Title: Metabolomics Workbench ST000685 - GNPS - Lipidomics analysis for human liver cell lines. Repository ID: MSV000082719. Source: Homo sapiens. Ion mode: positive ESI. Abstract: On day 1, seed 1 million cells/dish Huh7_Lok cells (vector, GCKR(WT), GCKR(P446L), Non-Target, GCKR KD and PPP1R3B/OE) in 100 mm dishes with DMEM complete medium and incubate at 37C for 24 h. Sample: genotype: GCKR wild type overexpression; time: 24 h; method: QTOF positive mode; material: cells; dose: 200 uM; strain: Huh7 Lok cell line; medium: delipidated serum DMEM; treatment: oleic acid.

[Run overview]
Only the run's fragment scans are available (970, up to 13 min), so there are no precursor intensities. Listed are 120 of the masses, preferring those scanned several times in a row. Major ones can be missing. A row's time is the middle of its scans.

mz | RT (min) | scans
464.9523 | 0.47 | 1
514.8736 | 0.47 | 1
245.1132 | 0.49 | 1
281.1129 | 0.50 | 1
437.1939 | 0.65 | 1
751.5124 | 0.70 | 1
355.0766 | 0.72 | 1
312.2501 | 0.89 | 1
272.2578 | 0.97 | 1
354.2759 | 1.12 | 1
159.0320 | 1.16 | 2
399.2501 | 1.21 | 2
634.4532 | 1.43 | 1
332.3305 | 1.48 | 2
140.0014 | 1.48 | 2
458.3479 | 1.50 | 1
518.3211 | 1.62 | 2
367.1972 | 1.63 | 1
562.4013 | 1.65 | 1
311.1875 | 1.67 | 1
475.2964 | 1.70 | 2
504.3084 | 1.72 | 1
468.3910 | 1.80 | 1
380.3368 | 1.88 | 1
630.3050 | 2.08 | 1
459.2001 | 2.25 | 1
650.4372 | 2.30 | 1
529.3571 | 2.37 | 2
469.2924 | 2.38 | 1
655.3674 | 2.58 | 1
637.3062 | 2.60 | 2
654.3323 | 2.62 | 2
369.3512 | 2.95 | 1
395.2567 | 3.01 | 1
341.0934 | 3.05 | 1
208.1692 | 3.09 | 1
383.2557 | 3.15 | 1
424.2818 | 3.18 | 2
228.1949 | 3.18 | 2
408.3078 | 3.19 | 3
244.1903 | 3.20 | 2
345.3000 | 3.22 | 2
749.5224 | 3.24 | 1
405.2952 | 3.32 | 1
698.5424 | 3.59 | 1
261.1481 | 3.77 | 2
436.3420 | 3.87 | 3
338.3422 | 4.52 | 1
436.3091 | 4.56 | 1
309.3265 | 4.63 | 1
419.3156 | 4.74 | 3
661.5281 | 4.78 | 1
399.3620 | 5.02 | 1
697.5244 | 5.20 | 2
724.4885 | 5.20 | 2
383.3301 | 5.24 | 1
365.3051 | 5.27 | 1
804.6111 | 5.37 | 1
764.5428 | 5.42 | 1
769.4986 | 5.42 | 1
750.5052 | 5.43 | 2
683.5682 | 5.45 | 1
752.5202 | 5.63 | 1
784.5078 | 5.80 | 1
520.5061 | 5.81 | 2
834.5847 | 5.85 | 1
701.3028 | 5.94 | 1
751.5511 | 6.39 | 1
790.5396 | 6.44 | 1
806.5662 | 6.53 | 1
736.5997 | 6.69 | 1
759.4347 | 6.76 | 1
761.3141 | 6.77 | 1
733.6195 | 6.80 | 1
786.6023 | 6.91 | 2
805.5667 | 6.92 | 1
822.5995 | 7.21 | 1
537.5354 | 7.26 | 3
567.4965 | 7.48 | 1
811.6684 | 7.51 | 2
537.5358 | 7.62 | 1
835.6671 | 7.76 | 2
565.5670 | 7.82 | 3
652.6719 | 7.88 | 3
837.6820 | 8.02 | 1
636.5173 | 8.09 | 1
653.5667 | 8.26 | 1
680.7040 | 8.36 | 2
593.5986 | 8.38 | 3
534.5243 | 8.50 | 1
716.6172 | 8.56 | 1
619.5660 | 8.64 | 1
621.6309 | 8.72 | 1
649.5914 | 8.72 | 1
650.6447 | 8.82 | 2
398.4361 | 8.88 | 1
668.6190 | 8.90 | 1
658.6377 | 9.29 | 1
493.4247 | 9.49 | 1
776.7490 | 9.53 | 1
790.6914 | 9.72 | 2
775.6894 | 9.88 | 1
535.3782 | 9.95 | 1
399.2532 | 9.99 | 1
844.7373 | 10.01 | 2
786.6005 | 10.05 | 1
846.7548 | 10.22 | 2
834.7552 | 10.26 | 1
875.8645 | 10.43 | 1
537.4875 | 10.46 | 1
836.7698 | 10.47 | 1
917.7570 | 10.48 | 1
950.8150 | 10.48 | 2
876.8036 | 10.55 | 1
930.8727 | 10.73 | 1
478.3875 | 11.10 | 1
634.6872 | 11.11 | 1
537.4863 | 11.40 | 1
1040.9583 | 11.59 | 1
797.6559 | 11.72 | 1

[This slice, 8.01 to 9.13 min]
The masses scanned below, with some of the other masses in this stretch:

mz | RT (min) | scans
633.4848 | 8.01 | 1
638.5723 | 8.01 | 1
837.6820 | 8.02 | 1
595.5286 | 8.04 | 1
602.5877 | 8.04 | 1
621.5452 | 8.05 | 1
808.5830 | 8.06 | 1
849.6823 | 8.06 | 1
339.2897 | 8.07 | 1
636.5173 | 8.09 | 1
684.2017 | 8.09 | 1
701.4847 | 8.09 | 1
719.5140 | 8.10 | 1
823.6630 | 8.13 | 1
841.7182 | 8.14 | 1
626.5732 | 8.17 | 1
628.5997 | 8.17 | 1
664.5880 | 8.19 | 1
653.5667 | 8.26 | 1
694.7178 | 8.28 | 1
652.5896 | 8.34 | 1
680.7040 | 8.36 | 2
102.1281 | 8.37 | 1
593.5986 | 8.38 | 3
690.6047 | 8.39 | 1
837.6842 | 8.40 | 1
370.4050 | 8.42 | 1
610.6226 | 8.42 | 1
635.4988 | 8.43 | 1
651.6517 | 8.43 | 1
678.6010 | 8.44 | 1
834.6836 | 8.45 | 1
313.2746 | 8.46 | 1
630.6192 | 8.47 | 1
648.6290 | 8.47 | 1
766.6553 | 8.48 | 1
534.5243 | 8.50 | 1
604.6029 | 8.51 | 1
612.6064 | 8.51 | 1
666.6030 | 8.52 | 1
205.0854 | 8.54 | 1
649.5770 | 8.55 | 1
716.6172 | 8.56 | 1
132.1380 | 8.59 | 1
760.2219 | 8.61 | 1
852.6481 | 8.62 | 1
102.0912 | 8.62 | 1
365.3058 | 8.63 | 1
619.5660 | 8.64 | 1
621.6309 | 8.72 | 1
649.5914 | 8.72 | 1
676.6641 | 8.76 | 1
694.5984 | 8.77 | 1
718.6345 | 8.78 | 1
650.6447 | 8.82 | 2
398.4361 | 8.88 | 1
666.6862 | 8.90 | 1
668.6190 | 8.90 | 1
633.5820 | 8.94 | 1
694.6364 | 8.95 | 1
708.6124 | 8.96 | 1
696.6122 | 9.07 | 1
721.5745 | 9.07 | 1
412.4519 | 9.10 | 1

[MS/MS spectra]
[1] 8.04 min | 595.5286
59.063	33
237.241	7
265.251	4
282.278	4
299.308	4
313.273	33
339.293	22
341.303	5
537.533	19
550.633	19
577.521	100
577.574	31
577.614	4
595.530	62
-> Ion C37H71O5+, likely [M+H]+ of C37H70O5; structure open. Estimated probability 0.95. Likely class: Glycerolipids.
Peaks:
- 313.273 C19H37O3+
- 341.303 C21H41O3+
- 577.521 C37H69O4+ loss of H2O
- 595.530 C37H71O5+ (precursor)

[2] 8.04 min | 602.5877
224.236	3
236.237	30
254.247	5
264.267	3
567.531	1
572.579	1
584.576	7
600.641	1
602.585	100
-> Ion formula C40H76NO2+; adduct and structure open. Estimated probability 0.99.
Peaks:
- 224.236 C15H30N+
- 236.237 C16H30N+
- 254.247 C16H32NO+
- 264.267 C18H34N+
- 572.579 C39H74NO+ loss of CH2O
- 584.576 C40H74NO+ loss of H2O
- 602.585 C40H76NO2+ (precursor)

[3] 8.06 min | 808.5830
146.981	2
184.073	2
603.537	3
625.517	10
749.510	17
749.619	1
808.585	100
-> Tentatively the lipid PC 36:2 (C44H84NO8P, [M+Na]+). Estimated probability 0.51.
Peaks:
- 146.981 C2H5NaO4P+
- 749.510 C41H75NaO8P+ loss of C3H9N
- 808.585 C44H84NNaO8P+ (precursor)

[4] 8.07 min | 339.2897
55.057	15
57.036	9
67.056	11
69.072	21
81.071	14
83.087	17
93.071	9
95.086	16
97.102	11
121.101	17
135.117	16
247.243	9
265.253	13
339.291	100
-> Ion formula C21H39O3+; adduct and structure open. May be an in-source fragment. Estimated probability 1.00.
Peaks:
- 93.071 C7H9+
- 95.086 C7H11+
- 97.102 C7H13+
- 121.101 C9H13+
- 135.117 C10H15+
- 247.243 C18H31+ loss of C3H8O3
- 265.253 C18H33O+ loss of C3H6O2
- 339.291 C21H39O3+ (precursor)

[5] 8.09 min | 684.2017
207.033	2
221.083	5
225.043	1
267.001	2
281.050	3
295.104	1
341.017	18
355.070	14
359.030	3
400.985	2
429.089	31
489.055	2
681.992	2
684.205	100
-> Likely siloxane background ion. Estimated probability 0.95.

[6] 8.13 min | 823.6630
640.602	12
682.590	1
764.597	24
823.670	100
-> Ion formula C46H93N2NaO6P+; adduct and structure open. A better scan would help confirm this.

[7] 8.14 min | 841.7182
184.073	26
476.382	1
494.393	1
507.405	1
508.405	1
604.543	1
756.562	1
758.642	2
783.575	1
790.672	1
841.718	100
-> Lipid: SM 44:2;O2 (C49H97N2O6P, [M+H]+).
Peaks:
- 184.073 C5H15NO4P+
- 758.642 C44H89NO6P+ loss of C5H9N
- 841.718 C49H98N2O6P+ (precursor)

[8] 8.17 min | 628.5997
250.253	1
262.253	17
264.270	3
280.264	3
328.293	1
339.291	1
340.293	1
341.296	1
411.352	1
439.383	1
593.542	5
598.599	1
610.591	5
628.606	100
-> Tentatively the lipid Cer 42:3;O2 (C42H79NO3, [M+H-H2O]+). Estimated probability 0.54.
Peaks:
- 250.253 C17H32N+
- 262.253 C18H32N+
- 264.270 C18H34N+
- 280.264 C18H34NO+
- 610.591 C42H76NO+ loss of H2O
- 628.606 C42H78NO2+ (precursor)

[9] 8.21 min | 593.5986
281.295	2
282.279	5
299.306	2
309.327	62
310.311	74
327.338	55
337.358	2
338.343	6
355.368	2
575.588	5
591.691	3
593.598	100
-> Ion formula C38H77N2O2+; adduct and structure open. Estimated probability 1.00.
Peaks:
- 282.279 C18H36NO+
- 309.327 C20H41N2+
- 310.311 C20H40NO+
- 327.338 C20H43N2O+
- 338.343 C22H44NO+
- 575.588 C38H75N2O+ loss of H2O
- 593.598 C38H77N2O2+ (precursor)

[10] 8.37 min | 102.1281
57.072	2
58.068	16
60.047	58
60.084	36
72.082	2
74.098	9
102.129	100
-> Ion formula probably C6H16N+.

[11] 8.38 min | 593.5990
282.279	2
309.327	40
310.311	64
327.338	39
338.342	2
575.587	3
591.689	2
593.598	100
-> Ion formula C38H77N2O2+; adduct and structure open. Estimated probability 1.00.
Peaks:
- 309.327 C20H41N2+
- 310.311 C20H40NO+
- 327.338 C20H43N2O+
- 575.587 C38H75N2O+ loss of H2O
- 593.598 C38H77N2O2+ (precursor)

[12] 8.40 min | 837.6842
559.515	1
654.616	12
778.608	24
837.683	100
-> Tentatively the lipid SM 42:1;O2 (C47H95N2O6P, [M+Na]+). Estimated probability 0.68.
Peaks:
- 778.608 C44H86NNaO6P+ loss of C3H9N
- 837.683 C47H95N2NaO6P+ (precursor)

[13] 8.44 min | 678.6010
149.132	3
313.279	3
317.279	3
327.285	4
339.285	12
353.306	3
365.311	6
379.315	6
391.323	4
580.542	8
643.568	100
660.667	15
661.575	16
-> Ion C42H80NO5+, likely [M+NH4]+ of C42H76O5; structure open. Estimated probability 0.87. Likely class: Glycerolipids.
Peaks:
- 643.568 C42H75O4+ loss of H2O + NH3
- 661.575 C42H77O5+ loss of NH3

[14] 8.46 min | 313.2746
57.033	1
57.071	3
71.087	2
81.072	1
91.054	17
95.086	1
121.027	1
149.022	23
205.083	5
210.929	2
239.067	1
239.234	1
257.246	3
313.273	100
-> Ion formula probably C19H37O3+. May be an in-source fragment.

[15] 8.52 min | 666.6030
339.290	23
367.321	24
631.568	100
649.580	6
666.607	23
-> The fragments point to diacylglycerol: DG 18:1_20:1, C41H76O5, [M+NH4]+. Chain lengths come from the fragments; sn-positions and double-bond positions are open.
Peaks:
- 339.290 C21H39O3+
- 367.321 C23H43O3+
- 631.568 C41H75O4+ loss of H2O + NH3
- 666.607 C41H80NO5+ (precursor)

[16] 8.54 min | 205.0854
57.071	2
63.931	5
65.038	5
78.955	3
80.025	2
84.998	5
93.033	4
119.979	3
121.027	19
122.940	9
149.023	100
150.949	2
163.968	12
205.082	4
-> [M+H-H2O]+ of C12H14O4; probably Monobutyl phthalate, CCCCOC(=O)c1ccccc1C(=O)O or a near isomer. Estimated probability 0.82.
Peaks:
- 65.038 C5H5+ loss of C7H8O3
- 121.027 C7H5O2+ loss of C5H8O
- 149.023 C8H5O3+ loss of C4H8
Structure candidates for C12H14O4 [M+H-H2O]+, most likely first:
- Monobutyl phthalate, CCCCOC(=O)c1ccccc1C(=O)O 39%
- none of these 61%

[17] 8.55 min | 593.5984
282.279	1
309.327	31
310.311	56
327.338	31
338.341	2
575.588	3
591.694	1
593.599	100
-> [M+H]+ of C38H76N2O2; probably CCCCCCCCCCCCCCCCCC(=O)NCCNC(=O)CCCCCCCCCCCCCCCCC or a near isomer. Estimated probability 0.74.
Peaks:
- 309.327 C20H41N2+
- 310.311 C20H40NO+
- 327.338 C20H43N2O+
- 575.588 C38H75N2O+ loss of H2O
- 593.599 C38H77N2O2+ (precursor)

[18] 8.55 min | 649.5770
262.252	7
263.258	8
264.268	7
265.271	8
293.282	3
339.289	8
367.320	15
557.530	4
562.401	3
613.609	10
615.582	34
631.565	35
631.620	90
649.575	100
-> Appears at about the same time as scan 15, and together they fit one molecule, C41H76O5, as [M+NH4]+ there and [M+H]+ here. So this ion is probably C41H77O5+.

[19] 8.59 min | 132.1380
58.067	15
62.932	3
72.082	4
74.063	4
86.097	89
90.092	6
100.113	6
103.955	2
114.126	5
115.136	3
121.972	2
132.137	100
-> Ion C7H18NO+, likely [M+H]+ of C7H17NO; structure open. Estimated probability 0.78.
Peaks:
- 86.097 C5H12N+ loss of C2H6O
- 90.092 C4H12NO+ loss of C3H6
- 100.113 C6H14N+ loss of CH4O
- 132.137 C7H18NO+ (precursor)
Structure candidates for C7H17NO [M+H]+, most likely first:
- N-methyl-N-propylpropan-1-amine oxide, CCC[N+](C)([O-])CCC (in silico) 13%
- none of these 87%

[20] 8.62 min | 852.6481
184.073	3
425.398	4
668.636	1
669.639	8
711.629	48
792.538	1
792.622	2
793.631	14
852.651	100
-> Ion formula C49H91NO8P+; adduct and structure open. Estimated probability 0.98.
Peaks:
- 184.073 C5H15NO4P+
- 425.398 C27H53O3+
- 669.639 C42H85O5+ loss of C7H6NO3P
- 711.629 C47H83O4+ loss of C2H8NO4P
- 792.622 C47H87NO6P+ loss of C2H4O2
- 793.631 C47H88NO6P+•
- 852.651 C49H91NO8P+ (precursor)

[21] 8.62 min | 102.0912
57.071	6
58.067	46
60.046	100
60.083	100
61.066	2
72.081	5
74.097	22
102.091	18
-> Ion formula probably C5H12NO+. Some main peaks are unassigned, so the spectrum may be mixed.

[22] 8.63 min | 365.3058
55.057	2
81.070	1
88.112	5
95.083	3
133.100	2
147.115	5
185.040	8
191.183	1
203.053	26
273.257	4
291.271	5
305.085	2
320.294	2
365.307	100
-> By mass alone: 133.100 C10H13+, 88.112 C5H14N+, 81.070 C6H9+.

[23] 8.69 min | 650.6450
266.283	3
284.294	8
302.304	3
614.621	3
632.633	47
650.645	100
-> Ion C42H84NO3+, likely [M+H]+ of C42H83NO3; structure open. Estimated probability 0.99.
Peaks:
- 266.283 C18H36N+
- 284.294 C18H38NO+
- 302.304 C18H40NO2+
- 614.621 C42H80NO+ loss of 2 H2O
- 632.633 C42H82NO2+ loss of H2O
- 650.645 C42H84NO3+ (precursor)

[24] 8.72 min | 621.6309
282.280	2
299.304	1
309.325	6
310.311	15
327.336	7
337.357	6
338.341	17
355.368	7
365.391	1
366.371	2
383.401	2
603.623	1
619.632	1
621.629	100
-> Ion C40H81N2O2+, likely [M+H]+ of C40H80N2O2; structure open. Estimated probability 0.99.
Peaks:
- 282.280 C18H36NO+
- 299.304 C18H39N2O+
- 309.325 C20H41N2+
- 310.311 C20H40NO+
- 327.336 C20H43N2O+
- 337.357 C22H45N2+
- 338.341 C22H44NO+
- 355.368 C22H47N2O+
- 366.371 C24H48NO+
- 383.401 C24H51N2O+
- 621.629 C40H81N2O2+ (precursor)
Structure candidates for C40H80N2O2 [M+H]+, most likely first:
- CCCCCCCCCCCCCCCCCCCC(=O)NCCNC(=O)CCCCCCCCCCCCCCCCC (in silico) 21%
- none of these 79%

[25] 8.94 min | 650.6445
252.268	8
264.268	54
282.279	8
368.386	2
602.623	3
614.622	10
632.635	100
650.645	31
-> Level 3: Cer 18:1;O2/24:0 | C42H83NO3 | [M+H]+. Double-bond positions are not determined.
Peaks:
- 252.268 C17H34N+
- 264.268 C18H34N+
- 282.279 C18H36NO+
- 614.622 C42H80NO+ loss of 2 H2O
- 632.635 C42H82NO2+ loss of H2O
- 650.645 C42H84NO3+ (precursor)

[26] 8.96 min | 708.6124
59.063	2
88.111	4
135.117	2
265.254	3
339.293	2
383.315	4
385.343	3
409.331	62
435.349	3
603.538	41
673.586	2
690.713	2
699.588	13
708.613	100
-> Ion formula C43H82NO6+; adduct and structure open. Estimated probability 1.00. Likely class: Glycerolipids.
Peaks:
- 265.254 C18H33O+
- 383.315 C23H43O4+
- 409.331 C25H45O4+
- 435.349 C27H47O4+
- 603.538 C42H69NO+•
- 708.613 C43H82NO6+ (precursor)

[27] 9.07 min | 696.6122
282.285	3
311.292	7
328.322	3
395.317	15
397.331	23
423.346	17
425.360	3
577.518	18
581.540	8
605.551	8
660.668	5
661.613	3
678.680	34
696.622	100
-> Precursor ion composition C42H82NO6+; no structure assigned.
Peaks:
- 328.322 C20H42NO2+
- 395.317 C24H43O4+
- 397.331 C24H45O4+
- 423.346 C26H47O4+
- 425.360 C26H49O4+
- 577.518 C37H69O4+ loss of C5H13NO2
- 605.551 C39H73O4+ loss of C3H9NO2

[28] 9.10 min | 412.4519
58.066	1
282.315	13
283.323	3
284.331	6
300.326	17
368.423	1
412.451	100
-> Ion C27H58NO+, likely [M]+ of C27H58NO; structure open. Estimated probability 0.92.
Peaks:
- 282.315 C19H40N+ loss of C8H18O
- 284.331 C19H42N+ loss of C8H16O
- 300.326 C19H42NO+ loss of C8H16
- 368.423 C25H54N+ loss of C2H4O
- 412.451 C27H58NO+ (precursor)

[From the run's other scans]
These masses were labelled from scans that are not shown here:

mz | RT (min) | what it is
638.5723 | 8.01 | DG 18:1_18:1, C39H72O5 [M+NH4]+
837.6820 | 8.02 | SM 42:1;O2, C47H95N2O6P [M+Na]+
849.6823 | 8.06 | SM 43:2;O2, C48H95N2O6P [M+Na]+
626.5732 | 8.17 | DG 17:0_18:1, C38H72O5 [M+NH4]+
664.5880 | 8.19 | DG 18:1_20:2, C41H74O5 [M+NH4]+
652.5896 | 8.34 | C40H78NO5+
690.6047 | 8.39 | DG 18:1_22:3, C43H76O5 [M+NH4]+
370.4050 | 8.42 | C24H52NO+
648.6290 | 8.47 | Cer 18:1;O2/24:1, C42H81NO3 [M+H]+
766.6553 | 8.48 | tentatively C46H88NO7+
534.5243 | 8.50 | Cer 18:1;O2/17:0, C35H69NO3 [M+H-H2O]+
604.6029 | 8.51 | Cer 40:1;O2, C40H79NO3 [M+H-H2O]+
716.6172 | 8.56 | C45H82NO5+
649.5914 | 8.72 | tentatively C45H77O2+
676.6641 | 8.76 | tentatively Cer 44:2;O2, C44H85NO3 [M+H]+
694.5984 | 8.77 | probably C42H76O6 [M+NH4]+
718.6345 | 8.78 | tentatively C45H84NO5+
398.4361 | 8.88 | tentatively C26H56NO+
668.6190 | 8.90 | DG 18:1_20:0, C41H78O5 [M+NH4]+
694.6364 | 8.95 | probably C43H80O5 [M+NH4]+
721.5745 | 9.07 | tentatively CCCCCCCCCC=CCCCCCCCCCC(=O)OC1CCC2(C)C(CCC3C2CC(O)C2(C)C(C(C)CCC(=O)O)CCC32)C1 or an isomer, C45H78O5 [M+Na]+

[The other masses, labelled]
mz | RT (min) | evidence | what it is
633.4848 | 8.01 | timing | probably [M+K]+ of the molecule that gives 595.5286 (C37H70O5)
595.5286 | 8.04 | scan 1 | probably C37H70O5 [M+H]+
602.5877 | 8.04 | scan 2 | C40H76NO2+
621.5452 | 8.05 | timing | probably [M+H]+ of the molecule that gives 638.5723 (DG 18:1_18:1)
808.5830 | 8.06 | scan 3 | tentatively PC 36:2, C44H84NO8P [M+Na]+
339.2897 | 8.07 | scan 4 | C21H39O3+
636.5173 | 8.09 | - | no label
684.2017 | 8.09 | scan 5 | probably a siloxane background ion
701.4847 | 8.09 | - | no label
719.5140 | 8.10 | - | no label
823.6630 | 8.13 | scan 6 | probably C46H93N2NaO6P+
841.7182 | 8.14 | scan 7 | SM 44:2;O2, C49H97N2O6P [M+H]+
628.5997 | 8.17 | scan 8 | tentatively Cer 42:3;O2, C42H79NO3 [M+H-H2O]+
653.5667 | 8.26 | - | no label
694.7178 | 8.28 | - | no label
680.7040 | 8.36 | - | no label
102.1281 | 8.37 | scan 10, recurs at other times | tentatively C6H16N+ (perhaps background, or a peak's tail)
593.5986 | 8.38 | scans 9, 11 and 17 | likely CCCCCCCCCCCCCCCCCC(=O)NCCNC(=O)CCCCCCCCCCCCCCCCC or an isomer, C38H76N2O2 [M+H]+, usually a lab contaminant
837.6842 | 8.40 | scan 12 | tentatively SM 42:1;O2, C47H95N2O6P [M+Na]+
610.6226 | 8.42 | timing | probably [M+NH4]+ of the molecule that gives 593.5986 (C38H76N2O2), usually a lab contaminant
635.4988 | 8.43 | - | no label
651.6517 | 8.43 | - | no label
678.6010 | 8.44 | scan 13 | probably C42H76O5 [M+NH4]+
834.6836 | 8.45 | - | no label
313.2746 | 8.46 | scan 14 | tentatively C19H37O3+
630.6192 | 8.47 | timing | probably [M+H-H2O]+ of the molecule that gives 648.6290 (Cer 18:1;O2/24:1)
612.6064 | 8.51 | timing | probably [M+H-2H2O]+ of the molecule that gives 648.6290 (Cer 18:1;O2/24:1)
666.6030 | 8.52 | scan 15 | DG 18:1_20:1, C41H76O5 [M+NH4]+
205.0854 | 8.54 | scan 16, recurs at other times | likely Monobutyl phthalate or an isomer, C12H14O4 [M+H-H2O]+, usually a lab contaminant (perhaps background, or a peak's tail)
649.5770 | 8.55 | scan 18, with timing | probably [M+H]+ of the molecule that gives 666.6030 (DG 18:1_20:1)
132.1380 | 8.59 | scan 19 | probably C7H17NO [M+H]+
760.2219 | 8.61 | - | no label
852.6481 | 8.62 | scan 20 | C49H91NO8P+
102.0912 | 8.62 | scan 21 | tentatively C5H12NO+ (the spectrum may be mixed)
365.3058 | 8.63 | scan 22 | no label
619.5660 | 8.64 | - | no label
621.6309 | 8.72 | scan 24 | probably C40H80N2O2 [M+H]+
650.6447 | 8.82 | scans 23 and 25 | Cer 18:1;O2/24:0, C42H83NO3 [M+H]+
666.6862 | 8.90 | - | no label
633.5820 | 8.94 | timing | probably [M+H-H2O]+ of the molecule that gives 668.6190 (DG 18:1_20:0)
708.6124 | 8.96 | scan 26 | C43H82NO6+
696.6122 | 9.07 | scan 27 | C42H82NO6+
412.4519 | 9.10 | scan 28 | probably C27H58NO [M]+

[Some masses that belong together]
- At 8.01 min, 2 masses probably come from one molecule, DG 18:1_18:1 (C39H72O5): 638.5723 [M+NH4]+ and 621.5452 [M+H]+.
- At 8.04 min, 2 masses probably come from one molecule, C37H70O5: 595.5286 [M+H]+ and 633.4848 [M+K]+.
- At 8.38 min, 2 masses probably come from one molecule, likely CCCCCCCCCCCCCCCCCC(=O)NCCNC(=O)CCCCCCCCCCCCCCCCC or an isomer (C38H76N2O2), usually a lab contaminant: 593.5986 [M+H]+ and 610.6226 [M+NH4]+.
- At 8.47 min, 3 masses probably come from one molecule, Cer 18:1;O2/24:1 (C42H81NO3): 648.6290 [M+H]+, 630.6192 [M+H-H2O]+ and 612.6064 [M+H-2H2O]+.
- At 8.52 min, 2 masses probably come from one molecule, DG 18:1_20:1 (C41H76O5): 666.6030 [M+NH4]+ and 649.5770 [M+H]+.
- At 8.90 min, 2 masses probably come from one molecule, DG 18:1_20:0 (C41H78O5): 668.6190 [M+NH4]+ and 633.5820 [M+H-H2O]+.